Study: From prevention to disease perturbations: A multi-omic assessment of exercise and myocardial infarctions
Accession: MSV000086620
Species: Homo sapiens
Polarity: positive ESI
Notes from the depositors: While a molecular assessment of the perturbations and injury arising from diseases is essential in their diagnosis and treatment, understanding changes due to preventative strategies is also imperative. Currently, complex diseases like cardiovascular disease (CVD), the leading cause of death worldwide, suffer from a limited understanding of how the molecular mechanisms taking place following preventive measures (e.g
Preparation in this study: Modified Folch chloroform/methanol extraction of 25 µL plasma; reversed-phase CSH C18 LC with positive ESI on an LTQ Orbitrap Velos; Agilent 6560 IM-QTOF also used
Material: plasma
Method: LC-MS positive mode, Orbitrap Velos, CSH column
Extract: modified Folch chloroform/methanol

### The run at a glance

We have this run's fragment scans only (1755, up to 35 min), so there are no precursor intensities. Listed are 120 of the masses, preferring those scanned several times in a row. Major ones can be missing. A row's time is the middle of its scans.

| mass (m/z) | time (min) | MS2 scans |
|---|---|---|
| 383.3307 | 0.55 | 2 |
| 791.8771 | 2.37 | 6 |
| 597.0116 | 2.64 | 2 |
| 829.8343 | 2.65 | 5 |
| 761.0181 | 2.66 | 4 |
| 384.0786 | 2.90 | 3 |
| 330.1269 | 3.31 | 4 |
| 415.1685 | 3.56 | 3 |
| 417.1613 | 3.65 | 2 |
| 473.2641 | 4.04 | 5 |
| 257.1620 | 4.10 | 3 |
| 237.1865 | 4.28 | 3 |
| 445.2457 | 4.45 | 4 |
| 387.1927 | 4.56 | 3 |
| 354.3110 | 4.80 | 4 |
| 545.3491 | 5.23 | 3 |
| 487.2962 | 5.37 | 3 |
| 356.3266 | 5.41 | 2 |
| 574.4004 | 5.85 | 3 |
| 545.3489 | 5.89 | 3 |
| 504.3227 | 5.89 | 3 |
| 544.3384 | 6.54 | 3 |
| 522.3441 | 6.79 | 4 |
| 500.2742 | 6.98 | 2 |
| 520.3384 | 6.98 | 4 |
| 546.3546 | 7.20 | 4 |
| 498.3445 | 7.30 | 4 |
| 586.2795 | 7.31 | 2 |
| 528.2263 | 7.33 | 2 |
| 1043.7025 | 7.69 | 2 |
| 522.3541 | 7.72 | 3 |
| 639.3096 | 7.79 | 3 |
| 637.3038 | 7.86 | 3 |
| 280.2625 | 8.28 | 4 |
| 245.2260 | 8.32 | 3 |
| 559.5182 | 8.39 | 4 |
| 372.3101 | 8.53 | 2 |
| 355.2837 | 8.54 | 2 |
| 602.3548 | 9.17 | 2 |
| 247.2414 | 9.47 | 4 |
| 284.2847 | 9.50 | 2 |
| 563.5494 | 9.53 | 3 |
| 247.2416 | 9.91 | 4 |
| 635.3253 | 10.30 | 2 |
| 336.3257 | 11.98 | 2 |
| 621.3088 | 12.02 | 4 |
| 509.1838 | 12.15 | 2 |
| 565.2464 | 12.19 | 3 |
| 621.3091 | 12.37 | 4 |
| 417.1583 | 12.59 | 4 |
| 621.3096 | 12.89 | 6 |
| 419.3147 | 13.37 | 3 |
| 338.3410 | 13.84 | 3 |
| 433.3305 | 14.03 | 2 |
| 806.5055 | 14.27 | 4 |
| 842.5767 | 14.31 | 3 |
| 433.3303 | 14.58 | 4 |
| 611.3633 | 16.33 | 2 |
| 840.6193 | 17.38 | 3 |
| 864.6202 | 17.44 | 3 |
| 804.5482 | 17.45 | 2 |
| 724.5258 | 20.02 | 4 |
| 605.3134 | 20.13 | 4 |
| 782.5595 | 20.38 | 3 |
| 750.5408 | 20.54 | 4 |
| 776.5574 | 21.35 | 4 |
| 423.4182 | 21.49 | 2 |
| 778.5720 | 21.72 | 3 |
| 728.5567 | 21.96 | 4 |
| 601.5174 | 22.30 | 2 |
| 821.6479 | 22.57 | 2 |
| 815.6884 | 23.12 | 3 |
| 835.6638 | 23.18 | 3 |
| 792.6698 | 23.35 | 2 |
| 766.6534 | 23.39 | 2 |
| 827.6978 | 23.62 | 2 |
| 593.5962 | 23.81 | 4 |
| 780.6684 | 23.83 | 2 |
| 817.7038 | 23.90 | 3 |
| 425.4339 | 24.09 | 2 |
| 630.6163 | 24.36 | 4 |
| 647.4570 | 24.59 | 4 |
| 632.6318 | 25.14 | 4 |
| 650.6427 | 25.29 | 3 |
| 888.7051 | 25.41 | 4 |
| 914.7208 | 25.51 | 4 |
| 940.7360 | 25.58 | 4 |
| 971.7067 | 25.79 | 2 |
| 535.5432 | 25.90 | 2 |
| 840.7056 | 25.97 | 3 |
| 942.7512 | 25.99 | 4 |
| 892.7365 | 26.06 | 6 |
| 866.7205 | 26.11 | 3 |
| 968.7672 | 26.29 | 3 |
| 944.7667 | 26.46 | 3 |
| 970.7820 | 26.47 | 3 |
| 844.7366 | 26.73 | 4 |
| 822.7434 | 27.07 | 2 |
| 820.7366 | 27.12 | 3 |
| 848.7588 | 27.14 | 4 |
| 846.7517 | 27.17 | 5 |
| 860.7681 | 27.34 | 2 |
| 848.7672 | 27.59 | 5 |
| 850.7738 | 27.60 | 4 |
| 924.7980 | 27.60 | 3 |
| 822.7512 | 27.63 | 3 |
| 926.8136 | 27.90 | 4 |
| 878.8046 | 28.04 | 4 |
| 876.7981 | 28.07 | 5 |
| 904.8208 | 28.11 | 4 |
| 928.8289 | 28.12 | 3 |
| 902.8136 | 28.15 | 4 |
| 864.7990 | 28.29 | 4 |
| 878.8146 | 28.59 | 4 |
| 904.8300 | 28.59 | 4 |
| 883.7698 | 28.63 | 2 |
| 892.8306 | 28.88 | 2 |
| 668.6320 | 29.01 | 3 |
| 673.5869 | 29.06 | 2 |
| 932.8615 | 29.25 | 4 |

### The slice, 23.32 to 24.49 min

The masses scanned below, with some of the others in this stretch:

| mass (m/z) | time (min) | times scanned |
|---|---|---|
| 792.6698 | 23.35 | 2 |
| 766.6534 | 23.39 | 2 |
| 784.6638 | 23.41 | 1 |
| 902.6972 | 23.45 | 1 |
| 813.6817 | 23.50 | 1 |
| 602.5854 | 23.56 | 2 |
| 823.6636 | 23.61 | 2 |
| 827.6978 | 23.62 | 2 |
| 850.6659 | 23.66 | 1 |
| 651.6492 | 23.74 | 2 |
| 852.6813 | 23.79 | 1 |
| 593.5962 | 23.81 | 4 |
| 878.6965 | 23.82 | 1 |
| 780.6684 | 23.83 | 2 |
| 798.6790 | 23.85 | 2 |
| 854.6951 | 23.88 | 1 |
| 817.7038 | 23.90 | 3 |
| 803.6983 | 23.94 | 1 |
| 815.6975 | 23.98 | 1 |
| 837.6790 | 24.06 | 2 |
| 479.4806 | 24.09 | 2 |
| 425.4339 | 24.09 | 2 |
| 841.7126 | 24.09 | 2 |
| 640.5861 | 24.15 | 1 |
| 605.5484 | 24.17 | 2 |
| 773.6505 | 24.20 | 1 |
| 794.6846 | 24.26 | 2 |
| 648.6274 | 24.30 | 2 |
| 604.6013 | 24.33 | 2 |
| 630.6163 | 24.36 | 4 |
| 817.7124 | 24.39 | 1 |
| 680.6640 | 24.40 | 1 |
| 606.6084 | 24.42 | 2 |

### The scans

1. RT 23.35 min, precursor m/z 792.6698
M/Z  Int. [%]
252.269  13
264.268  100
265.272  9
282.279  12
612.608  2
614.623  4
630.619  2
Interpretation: Likely the lipid HexCer 42:2;O2 (C48H91NO8, [M+H-H2O]+).
Fragment ions: 252.269 = C17H34N+; 264.268 = C18H34N+; 282.279 = C18H36NO+; 614.623 = C42H80NO+

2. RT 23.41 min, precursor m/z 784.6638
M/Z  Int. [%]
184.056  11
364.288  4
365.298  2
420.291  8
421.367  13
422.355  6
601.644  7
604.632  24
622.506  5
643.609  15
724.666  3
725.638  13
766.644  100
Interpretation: Tentative composition C46H90NO8+.

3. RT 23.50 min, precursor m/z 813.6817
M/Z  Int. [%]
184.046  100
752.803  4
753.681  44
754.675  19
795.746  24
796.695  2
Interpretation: Tentative composition C47H94N2O6P+. This scan alone may not settle the call.

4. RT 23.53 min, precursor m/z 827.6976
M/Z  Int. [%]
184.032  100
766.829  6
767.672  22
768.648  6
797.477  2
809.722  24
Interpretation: Tentative composition C48H96N2O6P+. This scan alone may not settle the call.

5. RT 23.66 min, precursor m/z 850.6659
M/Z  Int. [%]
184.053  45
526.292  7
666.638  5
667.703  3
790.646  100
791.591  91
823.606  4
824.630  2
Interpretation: Composition C50H93NO7P+; not identified further. This scan alone may not settle the call.

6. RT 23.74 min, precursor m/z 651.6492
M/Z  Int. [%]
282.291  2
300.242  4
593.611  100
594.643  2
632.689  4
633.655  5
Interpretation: Likely inorganic or metal-containing ion. This scan alone may not settle the call.

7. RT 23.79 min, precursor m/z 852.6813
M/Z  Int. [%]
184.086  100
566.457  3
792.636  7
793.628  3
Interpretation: Tentative composition C50H95NO7P+. This scan alone may not settle the call.

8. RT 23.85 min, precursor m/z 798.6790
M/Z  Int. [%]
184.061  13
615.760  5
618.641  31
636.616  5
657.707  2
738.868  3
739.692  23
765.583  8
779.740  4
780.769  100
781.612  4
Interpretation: Composition C47H92NO8+; not identified further. This scan alone may not settle the call.

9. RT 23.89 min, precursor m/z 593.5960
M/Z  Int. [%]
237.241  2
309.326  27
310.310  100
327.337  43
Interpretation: Likely CCCCCCCCCCCCCCCCCC(=O)NCCNC(=O)CCCCCCCCCCCCCCCCC or a close isomer (C38H76N2O2, [M+H]+). Class: Fatty Acyls.
Fragment ions: 309.326 = C20H41N2+; 310.310 = C20H40NO+; 327.337 = C20H43N2O+

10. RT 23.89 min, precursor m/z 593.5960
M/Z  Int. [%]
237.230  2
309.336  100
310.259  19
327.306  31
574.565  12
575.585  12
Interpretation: Tentative composition C38H77N2O2+. This scan alone may not settle the call.

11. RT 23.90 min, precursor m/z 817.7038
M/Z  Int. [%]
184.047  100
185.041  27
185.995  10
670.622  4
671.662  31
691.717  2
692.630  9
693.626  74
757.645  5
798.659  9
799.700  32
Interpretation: Tentative composition C47H96N2O6P+. What was isolated is the M+2 isotope of that ion.

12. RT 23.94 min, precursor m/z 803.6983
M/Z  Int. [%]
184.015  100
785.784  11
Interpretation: Tentative composition C46H96N2O6P+. This scan alone may not settle the call.
Fragment ions: 184.015 = C7H7NO3P+

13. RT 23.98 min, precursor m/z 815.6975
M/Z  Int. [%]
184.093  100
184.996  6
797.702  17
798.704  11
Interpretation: Composition C47H96N2O6P+; not identified further. Much of the strong signal is not assigned to this ion.

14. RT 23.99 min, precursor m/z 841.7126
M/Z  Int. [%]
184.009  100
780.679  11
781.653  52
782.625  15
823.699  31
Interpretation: Tentative composition C49H98N2O6P+. This scan alone may not settle the call.

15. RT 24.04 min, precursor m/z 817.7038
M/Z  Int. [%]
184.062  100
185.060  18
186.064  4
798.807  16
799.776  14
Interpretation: Tentative composition C47H96N2O6P+. What was isolated is the M+2 isotope of that ion.

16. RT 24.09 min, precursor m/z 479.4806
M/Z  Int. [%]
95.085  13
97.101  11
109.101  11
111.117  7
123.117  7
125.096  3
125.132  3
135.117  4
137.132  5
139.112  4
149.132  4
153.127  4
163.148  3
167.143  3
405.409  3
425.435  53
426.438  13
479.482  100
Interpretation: Tentative composition C32H63O2+.
Fragment ions: 95.085 = C7H11+; 97.101 = C7H13+; 109.101 = C8H13+; 111.117 = C8H15+; 123.117 = C9H15+; 125.096 = C8H13O+; 125.132 = C9H17+; 135.117 = C10H15+; 137.132 = C10H17+; 139.112 = C9H15O+; 149.132 = C11H17+; 153.127 = C10H17O+; 163.148 = C12H19+; 167.143 = C11H19O+; 405.409 = C28H53O+ (loss of C4H10O); 425.435 = C28H57O2+ (loss of C4H6); 479.482 = C32H63O2+ (precursor)

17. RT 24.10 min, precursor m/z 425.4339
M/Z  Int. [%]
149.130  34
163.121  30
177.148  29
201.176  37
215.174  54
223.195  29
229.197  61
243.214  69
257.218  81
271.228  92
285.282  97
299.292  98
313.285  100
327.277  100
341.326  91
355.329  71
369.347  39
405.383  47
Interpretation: Tentative composition C28H57O2+. Much of the strong signal is not assigned to this ion.

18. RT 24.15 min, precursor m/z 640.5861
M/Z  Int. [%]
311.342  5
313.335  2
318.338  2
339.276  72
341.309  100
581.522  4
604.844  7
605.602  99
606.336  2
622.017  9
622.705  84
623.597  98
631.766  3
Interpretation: Composition C39H78NO5+; not identified further. Much of the strong signal is not assigned to this ion.

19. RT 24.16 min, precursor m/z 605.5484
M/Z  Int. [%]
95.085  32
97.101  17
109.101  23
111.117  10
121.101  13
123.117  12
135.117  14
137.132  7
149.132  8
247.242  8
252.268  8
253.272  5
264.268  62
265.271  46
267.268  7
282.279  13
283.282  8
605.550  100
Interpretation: Tentative composition C39H73O4+. This scan alone may not settle the call.
Fragment ions: 95.085 = C7H11+; 97.101 = C7H13+; 109.101 = C8H13+; 111.117 = C8H15+; 121.101 = C9H13+; 123.117 = C9H15+; 135.117 = C10H15+; 137.132 = C10H17+; 149.132 = C11H17+; 247.242 = C18H31+; 267.268 = C18H35O+; 605.550 = C39H73O4+ (precursor)

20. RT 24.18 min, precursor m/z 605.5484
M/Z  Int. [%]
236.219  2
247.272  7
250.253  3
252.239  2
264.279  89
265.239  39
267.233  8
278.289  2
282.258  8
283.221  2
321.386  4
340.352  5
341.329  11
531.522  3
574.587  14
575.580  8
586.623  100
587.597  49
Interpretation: Composition C39H73O4+; not identified further. This scan alone may not settle the call. Much of the strong signal is not assigned to this ion.

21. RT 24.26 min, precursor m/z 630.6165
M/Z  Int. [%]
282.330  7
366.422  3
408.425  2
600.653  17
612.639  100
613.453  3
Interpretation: Composition C42H80NO2+; not identified further. This scan alone may not settle the call. Much of the strong signal is not assigned to this ion.

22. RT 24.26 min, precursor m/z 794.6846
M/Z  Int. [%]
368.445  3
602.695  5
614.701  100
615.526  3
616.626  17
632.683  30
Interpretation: Composition C48H92NO7+; not identified further. This scan alone may not settle the call. Much of the strong signal is not assigned to this ion.

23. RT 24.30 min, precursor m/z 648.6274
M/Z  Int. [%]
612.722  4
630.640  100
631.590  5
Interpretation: Tentative composition C42H82NO3+. This scan alone may not settle the call. Much of the strong signal is not assigned to this ion.

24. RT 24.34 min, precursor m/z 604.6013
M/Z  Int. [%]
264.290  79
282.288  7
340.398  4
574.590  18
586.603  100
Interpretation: Tentative composition C40H78NO2+. This scan alone may not settle the call. Much of the strong signal is not assigned to this ion.

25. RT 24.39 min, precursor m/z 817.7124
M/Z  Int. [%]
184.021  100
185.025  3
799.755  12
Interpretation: Tentative composition C47H98N2O6P+. This scan alone may not settle the call. Much of the strong signal is not assigned to this ion.

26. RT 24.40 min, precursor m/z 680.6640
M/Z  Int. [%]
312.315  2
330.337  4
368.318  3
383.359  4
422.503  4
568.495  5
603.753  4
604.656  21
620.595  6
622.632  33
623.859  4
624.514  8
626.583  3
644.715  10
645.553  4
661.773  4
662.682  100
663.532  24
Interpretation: Likely inorganic or metal-containing ion.

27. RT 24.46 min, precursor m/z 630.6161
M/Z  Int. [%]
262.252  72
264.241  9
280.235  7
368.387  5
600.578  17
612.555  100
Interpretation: Composition C42H80NO2+; not identified further. This scan alone may not settle the call. Much of the strong signal is not assigned to this ion.

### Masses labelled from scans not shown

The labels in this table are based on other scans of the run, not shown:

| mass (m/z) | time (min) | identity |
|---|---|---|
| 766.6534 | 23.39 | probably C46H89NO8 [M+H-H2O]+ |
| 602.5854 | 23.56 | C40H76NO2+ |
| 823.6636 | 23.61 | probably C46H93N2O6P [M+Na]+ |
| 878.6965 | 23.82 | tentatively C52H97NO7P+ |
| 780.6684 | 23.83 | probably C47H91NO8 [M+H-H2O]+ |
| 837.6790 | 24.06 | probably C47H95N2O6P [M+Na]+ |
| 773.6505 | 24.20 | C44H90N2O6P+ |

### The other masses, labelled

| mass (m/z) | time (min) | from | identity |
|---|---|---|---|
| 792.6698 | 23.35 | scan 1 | likely HexCer 42:2;O2, C48H91NO8 [M+H-H2O]+ |
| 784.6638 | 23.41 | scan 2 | tentatively C46H90NO8+ |
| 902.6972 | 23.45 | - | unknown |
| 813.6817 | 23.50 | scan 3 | tentatively C47H94N2O6P+ |
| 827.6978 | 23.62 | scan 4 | tentatively C48H96N2O6P+ |
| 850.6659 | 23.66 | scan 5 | probably C50H93NO7P+ |
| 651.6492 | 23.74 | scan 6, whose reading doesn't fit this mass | unknown |
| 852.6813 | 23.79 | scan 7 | tentatively C50H95NO7P+ |
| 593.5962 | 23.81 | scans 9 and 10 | likely CCCCCCCCCCCCCCCCCC(=O)NCCNC(=O)CCCCCCCCCCCCCCCCC or an isomer, C38H76N2O2 [M+H]+, usually a lab contaminant |
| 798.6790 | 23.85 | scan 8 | probably C47H92NO8+ |
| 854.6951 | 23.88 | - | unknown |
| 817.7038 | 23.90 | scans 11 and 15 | perhaps an isotope peak of C47H96N2O6P+ |
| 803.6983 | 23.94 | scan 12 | tentatively C46H96N2O6P+ |
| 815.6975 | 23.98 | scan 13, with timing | probably [M+H]+ of the molecule that gives 837.6790 (C47H95N2O6P) |
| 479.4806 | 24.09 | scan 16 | tentatively C32H63O2+ |
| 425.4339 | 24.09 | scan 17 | tentatively C28H57O2+ (the spectrum may be mixed) |
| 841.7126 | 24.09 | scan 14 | tentatively C49H98N2O6P+ |
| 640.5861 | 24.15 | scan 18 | probably C39H78NO5+ (the spectrum may be mixed) |
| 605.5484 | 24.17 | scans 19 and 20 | tentatively C39H73O4+ |
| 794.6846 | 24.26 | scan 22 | probably C48H92NO7+ (the spectrum may be mixed) |
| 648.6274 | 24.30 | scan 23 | tentatively C42H82NO3+ (the spectrum may be mixed) |
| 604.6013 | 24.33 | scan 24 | tentatively C40H78NO2+ (the spectrum may be mixed) |
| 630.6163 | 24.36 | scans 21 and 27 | probably C42H80NO2+ (the spectrum may be mixed) |
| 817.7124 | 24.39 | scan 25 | tentatively C47H98N2O6P+ (the spectrum may be mixed) |
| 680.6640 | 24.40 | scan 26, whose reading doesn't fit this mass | unknown |
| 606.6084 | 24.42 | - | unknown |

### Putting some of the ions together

- At 24.06 min, 2 masses probably come from one molecule, C47H95N2O6P: 837.6790 [M+Na]+ and 815.6975 [M+H]+.